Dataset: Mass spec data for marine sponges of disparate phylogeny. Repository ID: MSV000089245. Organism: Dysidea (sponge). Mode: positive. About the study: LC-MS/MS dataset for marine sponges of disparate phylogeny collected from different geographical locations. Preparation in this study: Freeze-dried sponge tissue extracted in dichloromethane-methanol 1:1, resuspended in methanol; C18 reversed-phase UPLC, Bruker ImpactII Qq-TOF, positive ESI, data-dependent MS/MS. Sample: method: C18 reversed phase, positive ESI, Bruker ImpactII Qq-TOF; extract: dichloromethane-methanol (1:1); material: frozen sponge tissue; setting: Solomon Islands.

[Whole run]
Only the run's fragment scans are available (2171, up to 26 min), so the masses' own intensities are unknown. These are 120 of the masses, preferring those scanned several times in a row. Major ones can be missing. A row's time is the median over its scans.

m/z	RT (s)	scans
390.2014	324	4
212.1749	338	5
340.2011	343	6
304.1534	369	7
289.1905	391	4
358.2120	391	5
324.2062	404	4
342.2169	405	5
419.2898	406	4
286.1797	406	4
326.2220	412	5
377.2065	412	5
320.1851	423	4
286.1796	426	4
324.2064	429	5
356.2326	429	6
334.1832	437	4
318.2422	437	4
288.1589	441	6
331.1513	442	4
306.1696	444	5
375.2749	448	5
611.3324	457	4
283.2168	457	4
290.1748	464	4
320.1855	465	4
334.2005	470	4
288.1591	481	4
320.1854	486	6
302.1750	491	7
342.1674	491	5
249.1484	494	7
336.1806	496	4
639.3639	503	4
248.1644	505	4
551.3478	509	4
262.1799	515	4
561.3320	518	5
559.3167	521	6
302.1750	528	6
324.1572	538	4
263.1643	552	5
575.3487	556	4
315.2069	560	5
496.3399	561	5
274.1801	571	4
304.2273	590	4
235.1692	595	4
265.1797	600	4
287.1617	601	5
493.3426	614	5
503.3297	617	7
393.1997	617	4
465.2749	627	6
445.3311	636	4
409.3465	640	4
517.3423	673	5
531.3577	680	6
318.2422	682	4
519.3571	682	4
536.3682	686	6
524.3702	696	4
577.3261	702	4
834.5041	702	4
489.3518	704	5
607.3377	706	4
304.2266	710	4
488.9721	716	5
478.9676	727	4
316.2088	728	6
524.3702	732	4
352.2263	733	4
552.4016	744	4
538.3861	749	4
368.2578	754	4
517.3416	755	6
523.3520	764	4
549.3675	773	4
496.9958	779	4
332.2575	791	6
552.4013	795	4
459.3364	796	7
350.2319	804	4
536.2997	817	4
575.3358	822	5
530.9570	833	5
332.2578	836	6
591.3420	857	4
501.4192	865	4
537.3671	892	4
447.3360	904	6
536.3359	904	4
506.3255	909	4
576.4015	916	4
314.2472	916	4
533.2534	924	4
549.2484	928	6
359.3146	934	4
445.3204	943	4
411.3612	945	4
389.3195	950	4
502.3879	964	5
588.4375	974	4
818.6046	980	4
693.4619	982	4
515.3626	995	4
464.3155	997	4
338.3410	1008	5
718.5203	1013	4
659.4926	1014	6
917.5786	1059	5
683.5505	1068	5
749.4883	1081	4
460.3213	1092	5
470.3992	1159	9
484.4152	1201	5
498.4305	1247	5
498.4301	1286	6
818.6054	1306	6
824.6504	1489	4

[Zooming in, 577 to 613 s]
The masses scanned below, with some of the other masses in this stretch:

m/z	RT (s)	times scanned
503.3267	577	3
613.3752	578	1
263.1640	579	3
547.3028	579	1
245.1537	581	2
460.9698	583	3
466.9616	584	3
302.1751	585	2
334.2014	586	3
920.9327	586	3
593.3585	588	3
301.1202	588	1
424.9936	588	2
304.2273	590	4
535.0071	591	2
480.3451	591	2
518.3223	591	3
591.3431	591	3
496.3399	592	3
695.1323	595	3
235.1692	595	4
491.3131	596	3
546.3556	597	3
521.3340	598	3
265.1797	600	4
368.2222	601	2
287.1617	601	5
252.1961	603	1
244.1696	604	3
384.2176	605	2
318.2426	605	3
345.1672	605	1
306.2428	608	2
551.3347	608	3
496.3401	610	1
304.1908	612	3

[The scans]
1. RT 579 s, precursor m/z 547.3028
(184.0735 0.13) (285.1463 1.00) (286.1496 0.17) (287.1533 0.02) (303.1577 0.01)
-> Composition C32H44NaO6+; not identified further. Estimated probability 0.96.
Peaks: 285.1463 = C16H22NaO3+

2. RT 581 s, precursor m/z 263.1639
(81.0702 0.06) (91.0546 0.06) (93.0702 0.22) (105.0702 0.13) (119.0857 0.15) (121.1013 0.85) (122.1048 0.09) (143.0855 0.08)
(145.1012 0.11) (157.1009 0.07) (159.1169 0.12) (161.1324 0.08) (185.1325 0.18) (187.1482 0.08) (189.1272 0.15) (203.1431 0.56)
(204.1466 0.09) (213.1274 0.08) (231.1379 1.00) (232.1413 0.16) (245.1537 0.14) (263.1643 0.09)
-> Composition C16H23O3+; not identified further. Estimated probability 1.00.
Peaks: 263.1643 = C16H23O3+ (precursor) | 245.1537 = C16H21O2+ (H2O lost) | 231.1379 = C15H19O2+ (CH4O lost) | 213.1274 = C15H17O+ | 203.1431 = C14H19O+ (C2H4O2 lost) | 189.1272 = C13H17O+ (C3H6O2 lost) | 187.1482 = C14H19+ (C2H4O3 lost) | 185.1325 = C14H17+ (C2H6O3 lost) | 161.1324 = C12H17+ (C4H6O3 lost) | 159.1169 = C12H15+ (C4H8O3 lost) | 157.1009 = C12H13+ (C4H10O3 lost) | 145.1012 = C11H13+ (C5H10O3 lost) | 143.0855 = C11H11+ (C5H12O3 lost) | 119.0857 = C9H11+ (C7H12O3 lost) | 105.0702 = C8H9+ (C8H14O3 lost) | 93.0702 = C7H9+ (C9H14O3 lost) | 91.0546 = C7H7+ (C9H16O3 lost) | 81.0702 = C6H9+ (C10H14O3 lost)

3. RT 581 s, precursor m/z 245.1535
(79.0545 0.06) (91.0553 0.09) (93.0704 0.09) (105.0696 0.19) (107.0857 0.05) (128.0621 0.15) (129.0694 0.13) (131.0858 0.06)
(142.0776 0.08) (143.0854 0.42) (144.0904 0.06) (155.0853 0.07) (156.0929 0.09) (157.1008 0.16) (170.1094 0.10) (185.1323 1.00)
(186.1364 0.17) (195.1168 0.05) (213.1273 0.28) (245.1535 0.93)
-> Composition C16H21O2+; not identified further. Estimated probability 1.00.
Peaks: 245.1535 = C16H21O2+ (precursor) | 213.1273 = C15H17O+ (CH4O lost) | 195.1168 = C15H15+ | 185.1323 = C14H17+ (C2H4O2 lost) | 170.1094 = C13H14+• | 157.1008 = C12H13+ (C4H8O2 lost) | 155.0853 = C12H11+ (C4H10O2 lost) | 143.0854 = C11H11+ (C5H10O2 lost) | 131.0858 = C10H11+ (C6H10O2 lost) | 129.0694 = C10H9+ (C6H12O2 lost) | 128.0621 = C10H8+• | 107.0857 = C8H11+ (C8H10O2 lost) | 105.0696 = C8H9+ (C8H12O2 lost) | 93.0704 = C7H9+ (C9H12O2 lost) | 79.0545 = C6H7+ (C10H14O2 lost)

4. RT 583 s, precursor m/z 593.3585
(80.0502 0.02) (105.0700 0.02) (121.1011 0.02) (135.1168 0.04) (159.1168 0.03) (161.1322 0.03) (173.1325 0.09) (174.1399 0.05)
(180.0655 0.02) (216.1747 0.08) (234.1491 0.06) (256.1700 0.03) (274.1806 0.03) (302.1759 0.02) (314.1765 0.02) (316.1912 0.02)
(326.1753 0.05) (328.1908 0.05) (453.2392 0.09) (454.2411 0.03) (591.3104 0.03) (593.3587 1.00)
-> Low-mass fragments fit 173.1325 C13H17+, 161.1322 C12H17+, 159.1168 C12H15+, 105.0700 C8H9+. Candidate ion formulas, none certain: C35H49N2O6+ 0.45.

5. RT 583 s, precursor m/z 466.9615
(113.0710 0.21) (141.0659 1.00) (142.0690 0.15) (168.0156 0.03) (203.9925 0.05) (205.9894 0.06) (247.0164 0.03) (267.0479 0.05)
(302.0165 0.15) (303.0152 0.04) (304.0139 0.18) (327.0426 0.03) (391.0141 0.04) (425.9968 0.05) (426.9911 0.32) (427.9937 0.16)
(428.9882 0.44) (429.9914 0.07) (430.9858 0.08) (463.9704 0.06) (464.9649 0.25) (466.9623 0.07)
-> Low-mass fragments fit 141.0659 C6H9N2O2+, 113.0710 C5H9N2O+.

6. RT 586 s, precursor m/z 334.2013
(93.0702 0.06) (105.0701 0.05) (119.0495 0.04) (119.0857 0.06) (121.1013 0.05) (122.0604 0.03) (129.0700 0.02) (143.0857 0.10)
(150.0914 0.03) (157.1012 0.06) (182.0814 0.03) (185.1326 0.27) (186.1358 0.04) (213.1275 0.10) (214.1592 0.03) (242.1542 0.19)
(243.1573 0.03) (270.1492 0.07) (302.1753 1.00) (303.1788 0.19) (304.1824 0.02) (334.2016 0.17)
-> Ion C19H28NO4+, likely [M+H]+ of C19H27NO4; structure open. Estimated probability 0.96.
Peaks: 334.2016 = C19H28NO4+ (precursor) | 302.1753 = C18H24NO3+ (CH4O lost) | 270.1492 = C17H20NO2+ | 242.1542 = C16H20NO+ (C3H8O3 lost) | 213.1275 = C15H17O+ (C4H11NO3 lost) | 185.1326 = C14H17+ (C5H11NO4 lost) | 157.1012 = C12H13+ (C7H15NO4 lost) | 143.0857 = C11H11+ (C8H17NO4 lost) | 119.0857 = C9H11+ | 105.0701 = C8H9+ | 93.0702 = C7H9+

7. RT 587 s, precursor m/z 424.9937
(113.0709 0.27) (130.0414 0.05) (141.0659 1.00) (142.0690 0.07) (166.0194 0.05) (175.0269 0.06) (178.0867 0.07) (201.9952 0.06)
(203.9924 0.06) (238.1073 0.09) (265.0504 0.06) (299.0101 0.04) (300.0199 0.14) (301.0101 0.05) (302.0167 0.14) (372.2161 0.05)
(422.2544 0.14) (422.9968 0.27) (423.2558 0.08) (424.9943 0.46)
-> Low-mass fragments fit 141.0659 C6H9N2O2+, 113.0709 C5H9N2O+.

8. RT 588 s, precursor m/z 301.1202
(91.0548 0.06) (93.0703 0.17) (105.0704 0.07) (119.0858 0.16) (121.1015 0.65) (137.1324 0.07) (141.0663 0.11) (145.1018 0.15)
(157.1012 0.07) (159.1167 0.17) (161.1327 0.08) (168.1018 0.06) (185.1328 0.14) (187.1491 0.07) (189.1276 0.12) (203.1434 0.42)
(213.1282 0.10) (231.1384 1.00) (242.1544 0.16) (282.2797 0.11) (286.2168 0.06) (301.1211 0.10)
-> Losses from the precursor: H3PO4 to 203.1434. Low-mass fragments fit 161.1327 C12H17+, 159.1167 C12H15+, 157.1012 C12H13+, 145.1018 C11H13+, 141.0663 C6H9N2O2+, 137.1324 C10H17+, 119.0858 C9H11+, 105.0704 C8H9+, 93.0703 C7H9+, 91.0548 C7H7+.

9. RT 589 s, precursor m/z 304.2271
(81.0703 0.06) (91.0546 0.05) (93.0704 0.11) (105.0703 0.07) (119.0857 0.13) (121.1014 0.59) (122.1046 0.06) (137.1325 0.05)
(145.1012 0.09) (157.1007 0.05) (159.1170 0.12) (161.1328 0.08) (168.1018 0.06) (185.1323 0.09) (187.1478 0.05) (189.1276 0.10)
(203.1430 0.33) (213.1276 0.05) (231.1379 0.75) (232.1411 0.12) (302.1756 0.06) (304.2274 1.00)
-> Composition C19H30NO2+; not identified further. Estimated probability 0.99.
Peaks: 304.2274 = C19H30NO2+ (precursor) | 231.1379 = C15H19O2+ (C4H11N lost) | 203.1430 = C14H19O+ (C5H11NO lost) | 189.1276 = C13H17O+ (C6H13NO lost) | 187.1478 = C14H19+ (C5H11NO2 lost) | 185.1323 = C14H17+ (C5H13NO2 lost) | 168.1018 = C9H14NO2+ (C10H16 lost) | 161.1328 = C12H17+ (C7H13NO2 lost) | 159.1170 = C12H15+ (C7H15NO2 lost) | 157.1007 = C12H13+ (C7H17NO2 lost) | 145.1012 = C11H13+ (C8H17NO2 lost) | 137.1325 = C10H17+ (C9H13NO2 lost) | 119.0857 = C9H11+ (C10H19NO2 lost) | 105.0703 = C8H9+ (C11H21NO2 lost) | 93.0704 = C7H9+ | 91.0546 = C7H7+ | 81.0703 = C6H9+

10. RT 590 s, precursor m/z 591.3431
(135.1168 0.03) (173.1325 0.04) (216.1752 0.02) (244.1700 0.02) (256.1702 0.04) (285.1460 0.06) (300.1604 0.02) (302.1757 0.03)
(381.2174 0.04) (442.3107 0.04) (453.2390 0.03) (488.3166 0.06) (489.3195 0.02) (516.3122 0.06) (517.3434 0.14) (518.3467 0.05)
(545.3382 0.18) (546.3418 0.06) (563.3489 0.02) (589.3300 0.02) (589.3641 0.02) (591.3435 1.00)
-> Losses from the precursor: CO to 563.3489, CH2O2 to 545.3382, C2H2O3 to 517.3434, C2H5NO2 to 516.3122. Low-mass fragments fit 173.1325 C13H17+.

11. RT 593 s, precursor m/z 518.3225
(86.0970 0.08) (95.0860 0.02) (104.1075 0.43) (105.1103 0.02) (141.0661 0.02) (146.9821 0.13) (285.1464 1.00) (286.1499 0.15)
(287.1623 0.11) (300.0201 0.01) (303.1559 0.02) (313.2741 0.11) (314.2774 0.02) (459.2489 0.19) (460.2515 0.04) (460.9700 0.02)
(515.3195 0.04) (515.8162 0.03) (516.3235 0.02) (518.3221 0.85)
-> Tentatively the lipid LPC 16:0 (C24H50NO7P, [M+Na]+). Estimated probability 0.68.
Peaks: 518.3221 = C24H50NNaO7P+ (precursor) | 459.2489 = C21H41NaO7P+ (C3H9N lost) | 313.2741 = C19H37O3+ | 287.1623 = C11H28O6P+ | 285.1464 = C11H26O6P+ | 146.9821 = C2H5NaO4P+ | 104.1075 = C5H14NO+ | 86.0970 = C5H12N+

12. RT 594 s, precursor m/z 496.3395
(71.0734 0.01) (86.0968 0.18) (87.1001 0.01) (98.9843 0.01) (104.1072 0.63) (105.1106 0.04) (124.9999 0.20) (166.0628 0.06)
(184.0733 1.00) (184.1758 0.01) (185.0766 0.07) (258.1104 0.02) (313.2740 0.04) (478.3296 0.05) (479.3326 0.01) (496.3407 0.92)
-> Appears at about the same time as scan 11, and the two masses fit one molecule, C24H50NO7P, as [M+Na]+ there and [M+H]+ here. lysophosphatidylcholine; LPC 16:0; C24H50NO7P; [M+H]+. The spectrum gives chain length, not branching or attachment site.
Peaks: 496.3407 = C24H51NO7P+ (precursor) | 478.3296 = C24H49NO6P+ (H2O lost) | 313.2740 = C19H37O3+ (C5H14NO4P lost) | 184.0733 = C5H15NO4P+ | 166.0628 = C5H13NO3P+ | 124.9999 = C2H6O4P+ | 104.1072 = C5H14NO+ | 86.0968 = C5H12N+

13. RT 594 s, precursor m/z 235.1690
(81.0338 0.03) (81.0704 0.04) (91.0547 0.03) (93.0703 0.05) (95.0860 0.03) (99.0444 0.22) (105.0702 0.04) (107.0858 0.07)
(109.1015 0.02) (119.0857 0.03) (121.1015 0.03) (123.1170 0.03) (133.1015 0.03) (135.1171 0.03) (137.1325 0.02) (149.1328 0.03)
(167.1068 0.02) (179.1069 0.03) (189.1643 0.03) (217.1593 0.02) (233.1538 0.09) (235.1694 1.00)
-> Ion C15H23O2+, likely [M+H]+ of C15H22O2; structure open. Estimated probability 0.94.
Peaks: 235.1694 = C15H23O2+ (precursor) | 217.1593 = C15H21O+ (H2O lost) | 189.1643 = C14H21+ (CH2O2 lost) | 179.1069 = C11H15O2+ (C4H8 lost) | 167.1068 = C10H15O2+ (C5H8 lost) | 149.1328 = C11H17+ (C4H6O2 lost) | 137.1325 = C10H17+ (C5H6O2 lost) | 133.1015 = C10H13+ (C5H10O2 lost) | 123.1170 = C9H15+ (C6H8O2 lost) | 119.0857 = C9H11+ (C6H12O2 lost) | 109.1015 = C8H13+ (C7H10O2 lost) | 107.0858 = C8H11+ (C7H12O2 lost) | 105.0702 = C8H9+ (C7H14O2 lost) | 99.0444 = C5H7O2+ (C10H16 lost) | 95.0860 = C7H11+ (C8H12O2 lost) | 93.0703 = C7H9+ (C8H14O2 lost) | 91.0547 = C7H7+ (C8H16O2 lost) | 81.0704 = C6H9+ (C9H14O2 lost) | 81.0338 = C5H5O+ (C10H18O lost)

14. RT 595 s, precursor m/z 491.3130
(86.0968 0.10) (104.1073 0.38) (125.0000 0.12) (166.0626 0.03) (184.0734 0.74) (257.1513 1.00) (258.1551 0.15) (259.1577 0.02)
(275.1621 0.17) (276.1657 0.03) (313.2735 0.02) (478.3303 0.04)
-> Comes out with scan 13, and together they fit one molecule, C15H22O2, as [M+H]+ there and [2M+Na]+ here. Going by this scan only: Low-mass fragments fit 104.1073 C5H14NO+, 86.0968 C5H12N+.

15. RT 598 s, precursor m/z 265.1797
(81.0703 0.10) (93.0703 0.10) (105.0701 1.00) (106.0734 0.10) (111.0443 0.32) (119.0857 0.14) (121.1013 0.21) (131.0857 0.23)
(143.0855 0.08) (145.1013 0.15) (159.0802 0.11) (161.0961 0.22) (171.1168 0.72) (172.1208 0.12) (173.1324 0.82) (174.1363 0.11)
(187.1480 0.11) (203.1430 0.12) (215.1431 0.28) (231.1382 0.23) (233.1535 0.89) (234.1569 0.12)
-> Composition C16H25O3+; not identified further. Estimated probability 1.00.
Peaks: 233.1535 = C15H21O2+ (CH4O lost) | 231.1382 = C15H19O2+ | 215.1431 = C15H19O+ | 203.1430 = C14H19O+ (C2H6O2 lost) | 187.1480 = C14H19+ (C2H6O3 lost) | 173.1324 = C13H17+ (C3H8O3 lost) | 171.1168 = C13H15+ | 161.0961 = C11H13O+ (C5H12O2 lost) | 145.1013 = C11H13+ (C5H12O3 lost) | 143.0855 = C11H11+ | 131.0857 = C10H11+ (C6H14O3 lost) | 119.0857 = C9H11+ (C7H14O3 lost) | 111.0443 = C6H7O2+ (C10H18O lost) | 105.0701 = C8H9+ (C8H16O3 lost) | 93.0703 = C7H9+ (C9H16O3 lost) | 81.0703 = C6H9+ (C10H16O3 lost)

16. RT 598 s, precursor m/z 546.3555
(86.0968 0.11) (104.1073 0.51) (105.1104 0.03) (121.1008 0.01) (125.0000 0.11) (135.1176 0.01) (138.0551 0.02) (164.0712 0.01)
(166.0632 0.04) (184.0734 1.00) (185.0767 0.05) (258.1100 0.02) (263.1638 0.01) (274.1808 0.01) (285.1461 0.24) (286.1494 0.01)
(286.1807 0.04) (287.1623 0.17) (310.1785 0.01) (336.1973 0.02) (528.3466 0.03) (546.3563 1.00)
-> LPC 20:3, C28H52NO7P, [M+H]+; lysophosphatidylcholine by its class-specific fragments. Double-bond position and branching are not determined.
Peaks: 546.3563 = C28H53NO7P+ (precursor) | 287.1623 = C11H28O6P+ | 286.1807 = C18H24NO2+ | 285.1461 = C11H26O6P+ | 184.0734 = C5H15NO4P+ | 125.0000 = C2H6O4P+ | 104.1073 = C5H14NO+ | 86.0968 = C5H12N+

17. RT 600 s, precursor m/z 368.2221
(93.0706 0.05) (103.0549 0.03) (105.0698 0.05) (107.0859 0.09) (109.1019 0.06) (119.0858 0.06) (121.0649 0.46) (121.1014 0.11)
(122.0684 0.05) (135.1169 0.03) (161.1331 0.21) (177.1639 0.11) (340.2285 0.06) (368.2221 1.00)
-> Composition C23H30NO3+; not identified further. Estimated probability 1.00.
Peaks: 368.2221 = C23H30NO3+ (precursor) | 177.1639 = C13H21+ (C10H9NO3 lost) | 161.1331 = C12H17+ | 121.0649 = C8H9O+ | 119.0858 = C9H11+ | 109.1019 = C8H13+ | 107.0859 = C8H11+ | 105.0698 = C8H9+ | 103.0549 = C8H7+ | 93.0706 = C7H9+

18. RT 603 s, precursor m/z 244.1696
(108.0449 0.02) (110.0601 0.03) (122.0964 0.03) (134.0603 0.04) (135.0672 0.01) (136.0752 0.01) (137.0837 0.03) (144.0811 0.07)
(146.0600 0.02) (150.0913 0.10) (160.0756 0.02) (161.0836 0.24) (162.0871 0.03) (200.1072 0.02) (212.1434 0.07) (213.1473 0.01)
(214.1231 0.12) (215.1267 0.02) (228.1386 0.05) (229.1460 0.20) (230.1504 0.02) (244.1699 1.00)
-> Ion C16H22NO+, likely [M+H]+ of C16H21NO; structure open. Estimated probability 0.83.
Peaks: 244.1699 = C16H22NO+ (precursor) | 229.1460 = C15H19NO+• | 228.1386 = C15H18NO+ (CH4 lost) | 214.1231 = C14H16NO+ (C2H6 lost) | 212.1434 = C15H18N+ (CH4O lost) | 200.1072 = C13H14NO+ (C3H8 lost) | 161.0836 = C10H11NO+• | 160.0756 = C10H10NO+ (C6H12 lost) | 150.0913 = C9H12NO+ (C7H10 lost) | 146.0600 = C9H8NO+ (C7H14 lost) | 144.0811 = C10H10N+ (C6H12O lost) | 137.0837 = C8H11NO+• | 136.0752 = C8H10NO+ (C8H12 lost) | 134.0603 = C8H8NO+ (C8H14 lost) | 122.0964 = C8H12N+ (C8H10O lost) | 110.0601 = C6H8NO+ (C10H14 lost) | 108.0449 = C6H6NO+ (C10H16 lost)

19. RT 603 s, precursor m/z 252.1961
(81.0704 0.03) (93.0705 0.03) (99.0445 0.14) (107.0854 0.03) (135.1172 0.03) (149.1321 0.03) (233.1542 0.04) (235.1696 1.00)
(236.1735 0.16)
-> Tentative composition C15H26NO2+. Estimated probability 0.51.
Peaks: 235.1696 = C15H23O2+ (NH3 lost) | 99.0445 = C5H7O2+ (C10H19N lost)

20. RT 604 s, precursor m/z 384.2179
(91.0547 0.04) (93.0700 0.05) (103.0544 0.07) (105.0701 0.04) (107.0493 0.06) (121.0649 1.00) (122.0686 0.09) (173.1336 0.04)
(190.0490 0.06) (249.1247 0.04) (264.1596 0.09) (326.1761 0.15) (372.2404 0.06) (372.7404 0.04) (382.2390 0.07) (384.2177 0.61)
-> Low-mass fragments fit 121.0649 C8H9O+, 107.0493 C7H7O+, 103.0544 C8H7+, 93.0700 C7H9+.

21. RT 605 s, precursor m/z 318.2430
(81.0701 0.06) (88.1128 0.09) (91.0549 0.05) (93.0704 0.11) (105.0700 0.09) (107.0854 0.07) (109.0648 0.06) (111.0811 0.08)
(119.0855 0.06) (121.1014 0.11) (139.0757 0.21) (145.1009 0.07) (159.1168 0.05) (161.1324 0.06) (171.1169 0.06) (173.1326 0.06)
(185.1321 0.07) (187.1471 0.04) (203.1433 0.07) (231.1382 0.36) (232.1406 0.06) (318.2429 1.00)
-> Ion C20H32NO2+, likely [M+H]+ of C20H31NO2; structure open. Estimated probability 0.92.
Peaks: 318.2429 = C20H32NO2+ (precursor) | 231.1382 = C15H19O2+ (C5H13N lost) | 203.1433 = C14H19O+ (C6H13NO lost) | 187.1471 = C14H19+ (C6H13NO2 lost) | 185.1321 = C14H17+ (C6H15NO2 lost) | 173.1326 = C13H17+ (C7H15NO2 lost) | 171.1169 = C13H15+ (C7H17NO2 lost) | 161.1324 = C12H17+ (C8H15NO2 lost) | 159.1168 = C12H15+ (C8H17NO2 lost) | 145.1009 = C11H13+ (C9H19NO2 lost) | 139.0757 = C8H11O2+ (C12H21N lost) | 119.0855 = C9H11+ (C11H21NO2 lost) | 111.0811 = C7H11O+ | 109.0648 = C7H9O+ | 107.0854 = C8H11+ | 105.0700 = C8H9+ | 93.0704 = C7H9+ | 91.0549 = C7H7+ | 88.1128 = C5H14N+ | 81.0701 = C6H9+

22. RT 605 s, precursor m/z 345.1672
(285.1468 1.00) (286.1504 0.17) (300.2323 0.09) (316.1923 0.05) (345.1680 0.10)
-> Ion C18H26NaO5+, likely [M+Na]+ of C18H26O5; structure open. Estimated probability 0.99.
Peaks: 345.1680 = C18H26NaO5+ (precursor) | 285.1468 = C16H22NaO3+ (C2H4O2 lost)

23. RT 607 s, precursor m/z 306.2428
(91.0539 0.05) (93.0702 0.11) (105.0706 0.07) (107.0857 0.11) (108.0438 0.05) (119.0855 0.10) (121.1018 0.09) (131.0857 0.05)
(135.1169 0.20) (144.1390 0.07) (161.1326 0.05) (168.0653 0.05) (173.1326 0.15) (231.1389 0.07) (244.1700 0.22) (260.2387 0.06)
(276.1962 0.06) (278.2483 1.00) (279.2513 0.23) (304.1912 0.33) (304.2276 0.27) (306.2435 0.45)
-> Tentative composition C19H32NO2+. Estimated probability 0.67.
Peaks: 306.2435 = C19H32NO2+ (precursor) | 278.2483 = C18H32NO+ (CO lost) | 276.1962 = C17H26NO2+ (C2H6 lost) | 244.1700 = C16H22NO+ | 173.1326 = C13H17+ (C6H15NO2 lost) | 161.1326 = C12H17+ (C7H15NO2 lost) | 144.1390 = C8H18NO+ (C11H14O lost) | 131.0857 = C10H11+ (C9H21NO2 lost) | 119.0855 = C9H11+ (C10H21NO2 lost) | 108.0438 = C6H6NO+ (C13H26O lost) | 107.0857 = C8H11+ (C11H21NO2 lost) | 105.0706 = C8H9+ | 93.0702 = C7H9+ | 91.0539 = C7H7+

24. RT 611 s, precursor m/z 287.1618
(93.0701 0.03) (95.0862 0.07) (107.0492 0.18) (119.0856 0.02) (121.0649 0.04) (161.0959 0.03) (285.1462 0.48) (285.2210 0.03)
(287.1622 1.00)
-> Ion C16H24NaO3+, likely [M+Na]+ of C16H24O3; structure open.

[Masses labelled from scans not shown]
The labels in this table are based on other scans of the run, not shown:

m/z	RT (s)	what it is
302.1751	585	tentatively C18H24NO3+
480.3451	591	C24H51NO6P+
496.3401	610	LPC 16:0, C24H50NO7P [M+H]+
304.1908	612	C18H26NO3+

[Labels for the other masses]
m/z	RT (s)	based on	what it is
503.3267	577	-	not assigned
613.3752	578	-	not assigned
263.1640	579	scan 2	C16H23O3+
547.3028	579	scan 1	C32H44NaO6+
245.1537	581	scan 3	C16H21O2+
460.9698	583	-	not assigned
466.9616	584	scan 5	not assigned
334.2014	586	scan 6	probably C19H27NO4 [M+H]+
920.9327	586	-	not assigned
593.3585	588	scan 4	not assigned
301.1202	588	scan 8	not assigned
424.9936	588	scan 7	not assigned
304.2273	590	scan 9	C19H30NO2+
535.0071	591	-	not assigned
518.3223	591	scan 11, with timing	probably [M+Na]+ of the molecule that gives 496.3399 (LPC 16:0)
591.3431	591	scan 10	not assigned
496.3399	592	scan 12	LPC 16:0, C24H50NO7P [M+H]+
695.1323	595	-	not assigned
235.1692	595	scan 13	probably C15H22O2 [M+H]+
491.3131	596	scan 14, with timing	probably [2M+Na]+ of the molecule that gives 235.1692 (C15H22O2)
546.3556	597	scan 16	LPC 20:3, C28H52NO7P [M+H]+
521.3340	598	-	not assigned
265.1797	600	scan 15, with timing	probably [M+H]+ of the molecule that gives 287.1617 (C16H24O3)
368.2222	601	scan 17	C23H30NO3+
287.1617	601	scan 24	probably C16H24O3 [M+Na]+
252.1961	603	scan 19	tentatively C15H26NO2+
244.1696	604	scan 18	probably C16H21NO [M+H]+
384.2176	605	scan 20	not assigned
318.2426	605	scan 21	probably C20H31NO2 [M+H]+
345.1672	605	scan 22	probably C18H26O5 [M+Na]+
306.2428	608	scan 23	tentatively C19H32NO2+
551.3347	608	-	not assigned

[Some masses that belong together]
- At 592 s, 2 masses probably come from one molecule, LPC 16:0 (C24H50NO7P): 496.3399 [M+H]+ and 518.3223 [M+Na]+.
- At 595 s, 2 masses probably come from one molecule, C15H22O2: 235.1692 [M+H]+ and 491.3131 [2M+Na]+.
- At 601 s, 2 masses probably come from one molecule, C16H24O3: 287.1617 [M+Na]+ and 265.1797 [M+H]+.